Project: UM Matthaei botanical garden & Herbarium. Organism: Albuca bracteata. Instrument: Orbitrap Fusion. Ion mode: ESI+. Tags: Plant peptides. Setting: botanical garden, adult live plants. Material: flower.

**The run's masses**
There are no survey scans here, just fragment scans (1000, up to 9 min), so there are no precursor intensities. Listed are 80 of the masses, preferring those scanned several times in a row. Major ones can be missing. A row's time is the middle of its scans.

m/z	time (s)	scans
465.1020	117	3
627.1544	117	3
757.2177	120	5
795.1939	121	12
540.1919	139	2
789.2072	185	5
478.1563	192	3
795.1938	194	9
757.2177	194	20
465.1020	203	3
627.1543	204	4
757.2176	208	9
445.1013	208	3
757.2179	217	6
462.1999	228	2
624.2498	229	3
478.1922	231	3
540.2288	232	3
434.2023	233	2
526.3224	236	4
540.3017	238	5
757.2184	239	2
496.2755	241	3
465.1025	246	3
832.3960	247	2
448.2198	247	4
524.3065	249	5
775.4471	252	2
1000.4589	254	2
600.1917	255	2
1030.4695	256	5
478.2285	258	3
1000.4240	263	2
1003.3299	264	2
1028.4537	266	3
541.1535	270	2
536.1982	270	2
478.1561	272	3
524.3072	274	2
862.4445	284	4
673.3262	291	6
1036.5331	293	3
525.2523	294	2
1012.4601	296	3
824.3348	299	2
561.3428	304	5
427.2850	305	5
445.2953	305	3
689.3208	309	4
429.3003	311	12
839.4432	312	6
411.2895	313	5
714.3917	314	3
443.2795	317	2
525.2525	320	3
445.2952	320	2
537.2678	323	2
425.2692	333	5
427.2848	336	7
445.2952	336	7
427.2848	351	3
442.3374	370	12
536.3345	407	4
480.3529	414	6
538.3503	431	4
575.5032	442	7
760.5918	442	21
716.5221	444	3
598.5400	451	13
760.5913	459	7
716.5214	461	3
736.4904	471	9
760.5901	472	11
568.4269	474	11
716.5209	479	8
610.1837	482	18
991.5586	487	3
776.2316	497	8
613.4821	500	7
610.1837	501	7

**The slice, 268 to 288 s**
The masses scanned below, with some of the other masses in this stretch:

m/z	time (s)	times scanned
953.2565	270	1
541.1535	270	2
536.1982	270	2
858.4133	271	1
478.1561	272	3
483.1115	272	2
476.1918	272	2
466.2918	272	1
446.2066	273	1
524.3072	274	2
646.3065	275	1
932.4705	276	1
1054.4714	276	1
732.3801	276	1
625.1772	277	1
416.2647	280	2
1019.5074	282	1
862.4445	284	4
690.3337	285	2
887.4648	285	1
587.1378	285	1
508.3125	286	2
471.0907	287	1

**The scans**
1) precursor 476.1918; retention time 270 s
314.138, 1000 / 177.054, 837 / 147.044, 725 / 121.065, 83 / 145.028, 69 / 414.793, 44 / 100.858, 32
Likely formula C24H29NO9 ([M+H]+, ion C24H30NO9+). Class: Organooxygen compounds.
Chance of each structure for C24H29NO9 [M+H]+:
COc1cc(C=CC(=O)NCCc2ccc(O)cc2)ccc1OC1OC(CO)C(O)C(O)C1O: 48%
N-feruloyl tyramine-4-O-glucoside, COc1cc(C=CC(=O)NCCc2ccc(OC3OC(CO)C(O)C(O)C3O)cc2)ccc1O: 9%
none of these: 43%
Peaks:
121.065 C8H9O+
145.028 C9H5O2+
147.044 C9H7O2+
177.054 C10H9O3+
314.138 C18H20NO4+ (C6H10O5 lost)

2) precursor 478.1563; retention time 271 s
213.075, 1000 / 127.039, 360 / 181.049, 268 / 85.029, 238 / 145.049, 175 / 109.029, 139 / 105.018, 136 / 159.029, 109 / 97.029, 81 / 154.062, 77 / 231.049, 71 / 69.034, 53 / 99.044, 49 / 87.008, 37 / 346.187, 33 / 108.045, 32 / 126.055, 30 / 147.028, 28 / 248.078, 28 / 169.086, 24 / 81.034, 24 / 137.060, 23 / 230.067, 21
Likely formula C19H24O13 ([M+NH4]+, ion C19H28NO13+). Class: Tannins.
Chance of each structure for C19H24O13 [M+NH4]+:
COC(=O)c1cc(OC)c(OC2OC(COC(=O)CC(=O)O)C(O)C(O)C2O)c(OC)c1 (in silico): 19%
none of these: 81%
Peaks:
69.034 C4H5O+
85.029 C4H5O2+
97.029 C5H5O2+
99.044 C5H7O2+
105.018 C3H5O4+
109.029 C6H5O2+
127.039 C6H7O3+
145.049 C6H9O4+
159.029 C6H7O5+
181.049 C9H9O4+
213.075 C10H13O5+
231.049 C9H11O7+

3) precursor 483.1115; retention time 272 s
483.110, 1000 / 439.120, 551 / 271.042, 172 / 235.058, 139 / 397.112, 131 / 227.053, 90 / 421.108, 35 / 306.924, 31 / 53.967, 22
Elutes with scan 2, and together they fit one molecule, C19H24O13, as [M+NH4]+ there and [M+Na]+ here. That would make the ion C19H24NaO13+.
Peaks:
227.053 C8H12NaO6+
235.058 C10H12NaO5+
271.042 C9H12NaO8+
397.112 C16H22NaO10+ (C3H2O3 lost)
439.120 C18H24NaO11+ (CO2 lost)
483.110 C19H24NaO13+ (precursor)

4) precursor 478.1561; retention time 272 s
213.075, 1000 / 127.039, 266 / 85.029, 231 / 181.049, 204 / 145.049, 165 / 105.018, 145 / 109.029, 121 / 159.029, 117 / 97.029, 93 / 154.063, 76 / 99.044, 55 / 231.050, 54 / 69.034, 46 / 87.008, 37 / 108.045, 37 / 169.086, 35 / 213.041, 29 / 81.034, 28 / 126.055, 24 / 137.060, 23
Composition C19H28NO13+; not identified further. Class: Tannins.
Peaks:
69.034 C4H5O+
85.029 C4H5O2+
97.029 C5H5O2+
99.044 C5H7O2+
105.018 C3H5O4+
109.029 C6H5O2+
127.039 C6H7O3+
145.049 C6H9O4+
159.029 C6H7O5+
181.049 C9H9O4+
213.075 C10H13O5+
231.050 C9H11O7+

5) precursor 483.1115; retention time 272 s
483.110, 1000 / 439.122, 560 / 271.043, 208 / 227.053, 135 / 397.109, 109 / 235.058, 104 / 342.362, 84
Elutes with scan 2, and the two masses fit one molecule, C19H24O13, as [M+NH4]+ there and [M+Na]+ here. The ion is then C19H24NaO13+.
Peaks:
227.053 C8H12NaO6+
235.058 C10H12NaO5+
271.043 C9H12NaO8+
397.109 C16H22NaO10+ (C3H2O3 lost)
439.122 C18H24NaO11+ (CO2 lost)
483.110 C19H24NaO13+ (precursor)

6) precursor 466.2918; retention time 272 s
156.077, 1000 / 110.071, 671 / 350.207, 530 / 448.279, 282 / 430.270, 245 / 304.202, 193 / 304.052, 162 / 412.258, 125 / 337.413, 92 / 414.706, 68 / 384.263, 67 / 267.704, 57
Ion formula probably C24H40N3O6+.
Peaks:
110.071 C5H8N3+
156.077 C6H10N3O2+
304.202 C17H26N3O2+ (C7H14O4 lost)
350.207 C18H28N3O4+ (C6H12O2 lost)
384.263 C23H34N3O2+
412.258 C24H34N3O3+ (3 H2O lost)
430.270 C24H36N3O4+ (2 H2O lost)
448.279 C24H38N3O5+ (H2O lost)

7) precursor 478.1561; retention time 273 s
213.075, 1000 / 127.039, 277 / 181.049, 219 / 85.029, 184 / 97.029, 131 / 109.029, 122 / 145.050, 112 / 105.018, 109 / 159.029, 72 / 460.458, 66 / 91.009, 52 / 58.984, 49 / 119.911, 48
Likely formula C19H24O13 ([M+NH4]+, ion C19H28NO13+). Class: Tannins.
Chance of each structure for C19H24O13 [M+NH4]+:
COC(=O)c1cc(OC)c(OC2OC(COC(=O)CC(=O)O)C(O)C(O)C2O)c(OC)c1 (in silico): 19%
none of these: 81%
Peaks:
85.029 C4H5O2+
97.029 C5H5O2+
105.018 C3H5O4+
109.029 C6H5O2+
127.039 C6H7O3+
145.050 C6H9O4+
159.029 C6H7O5+
181.049 C9H9O4+
213.075 C10H13O5+

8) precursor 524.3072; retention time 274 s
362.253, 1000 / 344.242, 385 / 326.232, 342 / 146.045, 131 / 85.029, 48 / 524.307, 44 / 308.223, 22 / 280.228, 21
Likely formula C24H45NO11 ([M+H]+, ion C24H46NO11+). Class: Fatty Acyls.
Peaks:
85.029 C4H5O2+
146.045 C5H8NO4+
326.232 C18H32NO4+ (C6H14O7 lost)
344.242 C18H34NO5+ (C6H12O6 lost)
362.253 C18H36NO6+ (C6H10O5 lost)
524.307 C24H46NO11+ (precursor)

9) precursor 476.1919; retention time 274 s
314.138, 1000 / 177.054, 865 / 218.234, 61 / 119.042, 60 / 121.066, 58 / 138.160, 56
Likely formula C24H29NO9 ([M+H]+, ion C24H30NO9+). Class: Organooxygen compounds.
Chance of each structure for C24H29NO9 [M+H]+:
COc1cc(C=CC(=O)NCCc2ccc(O)cc2)ccc1OC1OC(CO)C(O)C(O)C1O: 47%
N-feruloyl tyramine-4-O-glucoside, COc1cc(C=CC(=O)NCCc2ccc(OC3OC(CO)C(O)C(O)C3O)cc2)ccc1O: 30%
none of these: 23%
Peaks:
121.066 C8H9O+
177.054 C10H9O3+
314.138 C18H20NO4+ (C6H10O5 lost)

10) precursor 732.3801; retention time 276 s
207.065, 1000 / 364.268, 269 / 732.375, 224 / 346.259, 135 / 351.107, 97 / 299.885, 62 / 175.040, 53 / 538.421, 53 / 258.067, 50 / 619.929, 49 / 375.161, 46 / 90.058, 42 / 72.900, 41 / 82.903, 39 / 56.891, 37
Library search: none. Formula candidates: C35H58NO15+, score 0.61. If right, neutral C35H54O15, [M+NH4]+. Assuming C35H58NO15+: fragments: 375.161 C24H23O4+, 364.268 C18H38NO6+, 351.107 C17H19O8+, 346.259 C18H36NO5+, 207.065 C11H11O4+, 175.040 C10H7O3+.

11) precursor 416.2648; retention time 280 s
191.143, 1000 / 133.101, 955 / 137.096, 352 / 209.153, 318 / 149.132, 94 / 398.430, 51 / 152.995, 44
Likely formula C21H34O7 ([M+NH4]+, ion C21H38NO7+).
Peaks:
133.101 C10H13+
137.096 C9H13O+
149.132 C11H17+
191.143 C13H19O+
209.153 C13H21O2+

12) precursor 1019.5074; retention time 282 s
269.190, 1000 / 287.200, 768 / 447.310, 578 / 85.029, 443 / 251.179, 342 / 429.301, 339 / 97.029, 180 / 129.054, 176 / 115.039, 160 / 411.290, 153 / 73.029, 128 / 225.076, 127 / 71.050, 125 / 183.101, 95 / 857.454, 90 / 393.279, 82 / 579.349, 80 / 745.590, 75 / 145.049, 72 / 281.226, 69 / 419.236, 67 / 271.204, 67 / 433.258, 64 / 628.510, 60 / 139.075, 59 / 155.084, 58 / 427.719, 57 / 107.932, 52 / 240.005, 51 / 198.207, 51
Likely formula C49H78O22 ([M+H]+, ion C49H79O22+). Class: Steroids and steroid derivatives.
Peaks:
71.050 C4H7O+
73.029 C3H5O2+
85.029 C4H5O2+
97.029 C5H5O2+
115.039 C5H7O3+
129.054 C6H9O3+
139.075 C8H11O2+
145.049 C6H9O4+
183.101 C10H15O3+
225.076 C11H13O5+
251.179 C19H23+
269.190 C19H25O+
281.226 C21H29+
287.200 C19H27O2+
393.279 C27H37O2+
411.290 C27H39O3+
419.236 C31H31O+
429.301 C27H41O4+
433.258 C25H37O6+
447.310 C27H43O5+
857.454 C43H69O17+ (C6H10O5 lost)

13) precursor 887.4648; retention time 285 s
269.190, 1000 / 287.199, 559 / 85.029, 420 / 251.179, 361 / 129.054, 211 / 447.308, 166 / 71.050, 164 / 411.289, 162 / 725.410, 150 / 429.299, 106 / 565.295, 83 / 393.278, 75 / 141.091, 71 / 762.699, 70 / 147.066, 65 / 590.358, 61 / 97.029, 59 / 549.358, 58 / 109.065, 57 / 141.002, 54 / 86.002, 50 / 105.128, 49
Likely formula C44H70O18 ([M+H]+, ion C44H71O18+). Class: Steroids and steroid derivatives.
Peaks:
71.050 C4H7O+
85.029 C4H5O2+
97.029 C5H5O2+
109.065 C7H9O+
129.054 C6H9O3+
141.091 C8H13O2+
147.066 C6H11O4+
251.179 C19H23+
269.190 C19H25O+
393.278 C27H37O2+
411.289 C27H39O3+
429.299 C27H41O4+
725.410 C38H61O13+ (C6H10O5 lost)

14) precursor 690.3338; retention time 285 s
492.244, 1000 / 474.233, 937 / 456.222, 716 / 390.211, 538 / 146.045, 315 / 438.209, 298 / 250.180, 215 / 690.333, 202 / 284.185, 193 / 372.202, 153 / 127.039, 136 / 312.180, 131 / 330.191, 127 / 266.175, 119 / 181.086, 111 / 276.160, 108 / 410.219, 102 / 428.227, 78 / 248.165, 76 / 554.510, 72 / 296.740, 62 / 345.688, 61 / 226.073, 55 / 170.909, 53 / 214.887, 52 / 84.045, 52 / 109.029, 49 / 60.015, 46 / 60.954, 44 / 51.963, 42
Ion formula probably C32H52NO15+. This scan alone may not settle the call.
Peaks:
109.029 C6H5O2+
127.039 C6H7O3+
181.086 C10H13O3+
248.165 C15H22NO2+
250.180 C15H24NO2+
266.175 C15H24NO3+
276.160 C16H22NO3+
284.185 C15H26NO4+
312.180 C16H26NO5+
330.191 C16H28NO6+
372.202 C18H30NO7+
390.211 C18H32NO8+
410.219 C21H32NO7+
428.227 C21H34NO8+
456.222 C22H34NO9+
474.233 C22H36NO10+
492.244 C22H38NO11+ (C10H14O4 lost)
690.333 C32H52NO15+ (precursor)

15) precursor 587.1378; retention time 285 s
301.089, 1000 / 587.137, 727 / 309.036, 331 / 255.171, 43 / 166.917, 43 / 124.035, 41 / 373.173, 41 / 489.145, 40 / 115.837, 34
Composition C26H28NaO14+; not identified further.
Peaks:
301.089 C11H18NaO8+
309.036 C15H10NaO6+
587.137 C26H28NaO14+ (precursor)

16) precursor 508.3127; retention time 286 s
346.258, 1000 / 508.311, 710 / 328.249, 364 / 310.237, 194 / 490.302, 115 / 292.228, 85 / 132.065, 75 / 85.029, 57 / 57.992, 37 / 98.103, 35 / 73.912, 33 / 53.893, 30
Composition C24H46NO10+; not identified further. Class: Fatty Acyls.
Peaks:
85.029 C4H5O2+
132.065 C5H10NO3+
310.237 C18H32NO3+ (C6H14O7 lost)
328.249 C18H34NO4+ (C6H12O6 lost)
346.258 C18H36NO5+ (C6H10O5 lost)
490.302 C24H44NO9+ (H2O lost)
508.311 C24H46NO10+ (precursor)

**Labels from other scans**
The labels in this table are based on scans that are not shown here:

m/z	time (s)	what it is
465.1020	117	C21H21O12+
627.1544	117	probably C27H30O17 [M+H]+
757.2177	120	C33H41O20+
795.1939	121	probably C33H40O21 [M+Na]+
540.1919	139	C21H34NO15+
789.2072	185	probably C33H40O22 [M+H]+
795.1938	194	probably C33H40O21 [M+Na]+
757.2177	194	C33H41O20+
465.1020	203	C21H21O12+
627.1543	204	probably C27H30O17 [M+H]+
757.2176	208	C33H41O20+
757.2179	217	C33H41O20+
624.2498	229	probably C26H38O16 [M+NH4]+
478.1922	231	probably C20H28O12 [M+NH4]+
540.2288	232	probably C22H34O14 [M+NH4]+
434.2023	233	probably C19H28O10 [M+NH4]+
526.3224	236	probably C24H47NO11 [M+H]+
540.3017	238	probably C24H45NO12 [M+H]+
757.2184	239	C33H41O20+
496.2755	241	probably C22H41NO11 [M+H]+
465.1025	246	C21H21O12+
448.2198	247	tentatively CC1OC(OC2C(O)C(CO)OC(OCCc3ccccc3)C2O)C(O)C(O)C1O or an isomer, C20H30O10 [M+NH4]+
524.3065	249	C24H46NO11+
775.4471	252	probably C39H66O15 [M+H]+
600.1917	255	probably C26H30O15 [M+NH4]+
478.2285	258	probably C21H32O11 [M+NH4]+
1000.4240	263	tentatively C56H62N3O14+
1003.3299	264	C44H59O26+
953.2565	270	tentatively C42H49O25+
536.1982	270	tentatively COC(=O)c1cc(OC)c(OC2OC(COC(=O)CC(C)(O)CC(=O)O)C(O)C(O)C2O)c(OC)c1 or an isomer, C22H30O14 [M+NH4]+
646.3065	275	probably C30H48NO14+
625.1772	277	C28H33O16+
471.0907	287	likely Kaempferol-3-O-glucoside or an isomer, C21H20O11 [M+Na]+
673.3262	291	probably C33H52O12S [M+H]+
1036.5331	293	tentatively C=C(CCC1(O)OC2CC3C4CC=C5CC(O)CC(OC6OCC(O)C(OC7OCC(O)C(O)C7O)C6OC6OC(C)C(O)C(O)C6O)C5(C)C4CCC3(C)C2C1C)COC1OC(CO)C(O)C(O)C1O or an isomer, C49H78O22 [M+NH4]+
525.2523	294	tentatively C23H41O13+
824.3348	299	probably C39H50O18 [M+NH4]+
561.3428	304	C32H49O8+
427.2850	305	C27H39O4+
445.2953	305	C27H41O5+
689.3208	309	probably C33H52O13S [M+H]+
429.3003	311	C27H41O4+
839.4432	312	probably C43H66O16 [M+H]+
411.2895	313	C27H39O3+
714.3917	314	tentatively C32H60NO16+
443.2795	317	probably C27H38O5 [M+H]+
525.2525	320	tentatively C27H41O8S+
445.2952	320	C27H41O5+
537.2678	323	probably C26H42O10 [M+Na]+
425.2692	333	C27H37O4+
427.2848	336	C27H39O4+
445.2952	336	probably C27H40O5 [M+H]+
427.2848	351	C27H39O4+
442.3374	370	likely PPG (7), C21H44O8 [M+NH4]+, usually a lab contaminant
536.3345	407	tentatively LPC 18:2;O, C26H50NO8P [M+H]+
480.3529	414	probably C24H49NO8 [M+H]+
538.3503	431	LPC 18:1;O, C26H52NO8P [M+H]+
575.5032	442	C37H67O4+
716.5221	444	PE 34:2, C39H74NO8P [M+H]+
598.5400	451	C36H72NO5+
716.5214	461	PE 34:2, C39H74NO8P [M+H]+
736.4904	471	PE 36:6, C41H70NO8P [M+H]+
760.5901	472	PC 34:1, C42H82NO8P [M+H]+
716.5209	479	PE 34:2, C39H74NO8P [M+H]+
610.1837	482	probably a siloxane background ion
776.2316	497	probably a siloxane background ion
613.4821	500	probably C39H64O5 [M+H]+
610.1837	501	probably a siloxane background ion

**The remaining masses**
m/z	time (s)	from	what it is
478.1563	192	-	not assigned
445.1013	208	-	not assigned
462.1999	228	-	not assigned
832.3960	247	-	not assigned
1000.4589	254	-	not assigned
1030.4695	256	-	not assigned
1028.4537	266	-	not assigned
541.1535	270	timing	probably [M+Na]+ of the molecule that gives 536.1982 (C22H30O14)
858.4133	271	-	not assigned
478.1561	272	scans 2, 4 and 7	probably C19H24O13 [M+NH4]+
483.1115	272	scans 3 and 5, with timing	probably [M+Na]+ of the molecule that gives 478.1561 (C19H24O13)
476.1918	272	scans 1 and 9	probably C24H29NO9 [M+H]+
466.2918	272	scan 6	tentatively C24H40N3O6+
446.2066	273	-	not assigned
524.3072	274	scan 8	probably C24H45NO11 [M+H]+
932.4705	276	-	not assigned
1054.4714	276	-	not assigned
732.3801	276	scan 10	not assigned
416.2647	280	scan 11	probably C21H34O7 [M+NH4]+
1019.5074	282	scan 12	probably C49H78O22 [M+H]+
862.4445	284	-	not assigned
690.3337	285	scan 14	tentatively C32H52NO15+
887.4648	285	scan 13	probably C44H70O18 [M+H]+
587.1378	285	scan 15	C26H28NaO14+
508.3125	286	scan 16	C24H46NO10+
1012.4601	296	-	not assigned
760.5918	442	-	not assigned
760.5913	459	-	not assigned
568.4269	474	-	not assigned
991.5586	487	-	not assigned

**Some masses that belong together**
- At 270 s, 2 masses probably come from one molecule, tentatively COC(=O)c1cc(OC)c(OC2OC(COC(=O)CC(C)(O)CC(=O)O)C(O)C(O)C2O)c(OC)c1 or an isomer (C22H30O14): 536.1982 [M+NH4]+ and 541.1535 [M+Na]+.
- At 272 s, 2 masses probably come from one molecule, C19H24O13: 478.1561 [M+NH4]+ and 483.1115 [M+Na]+.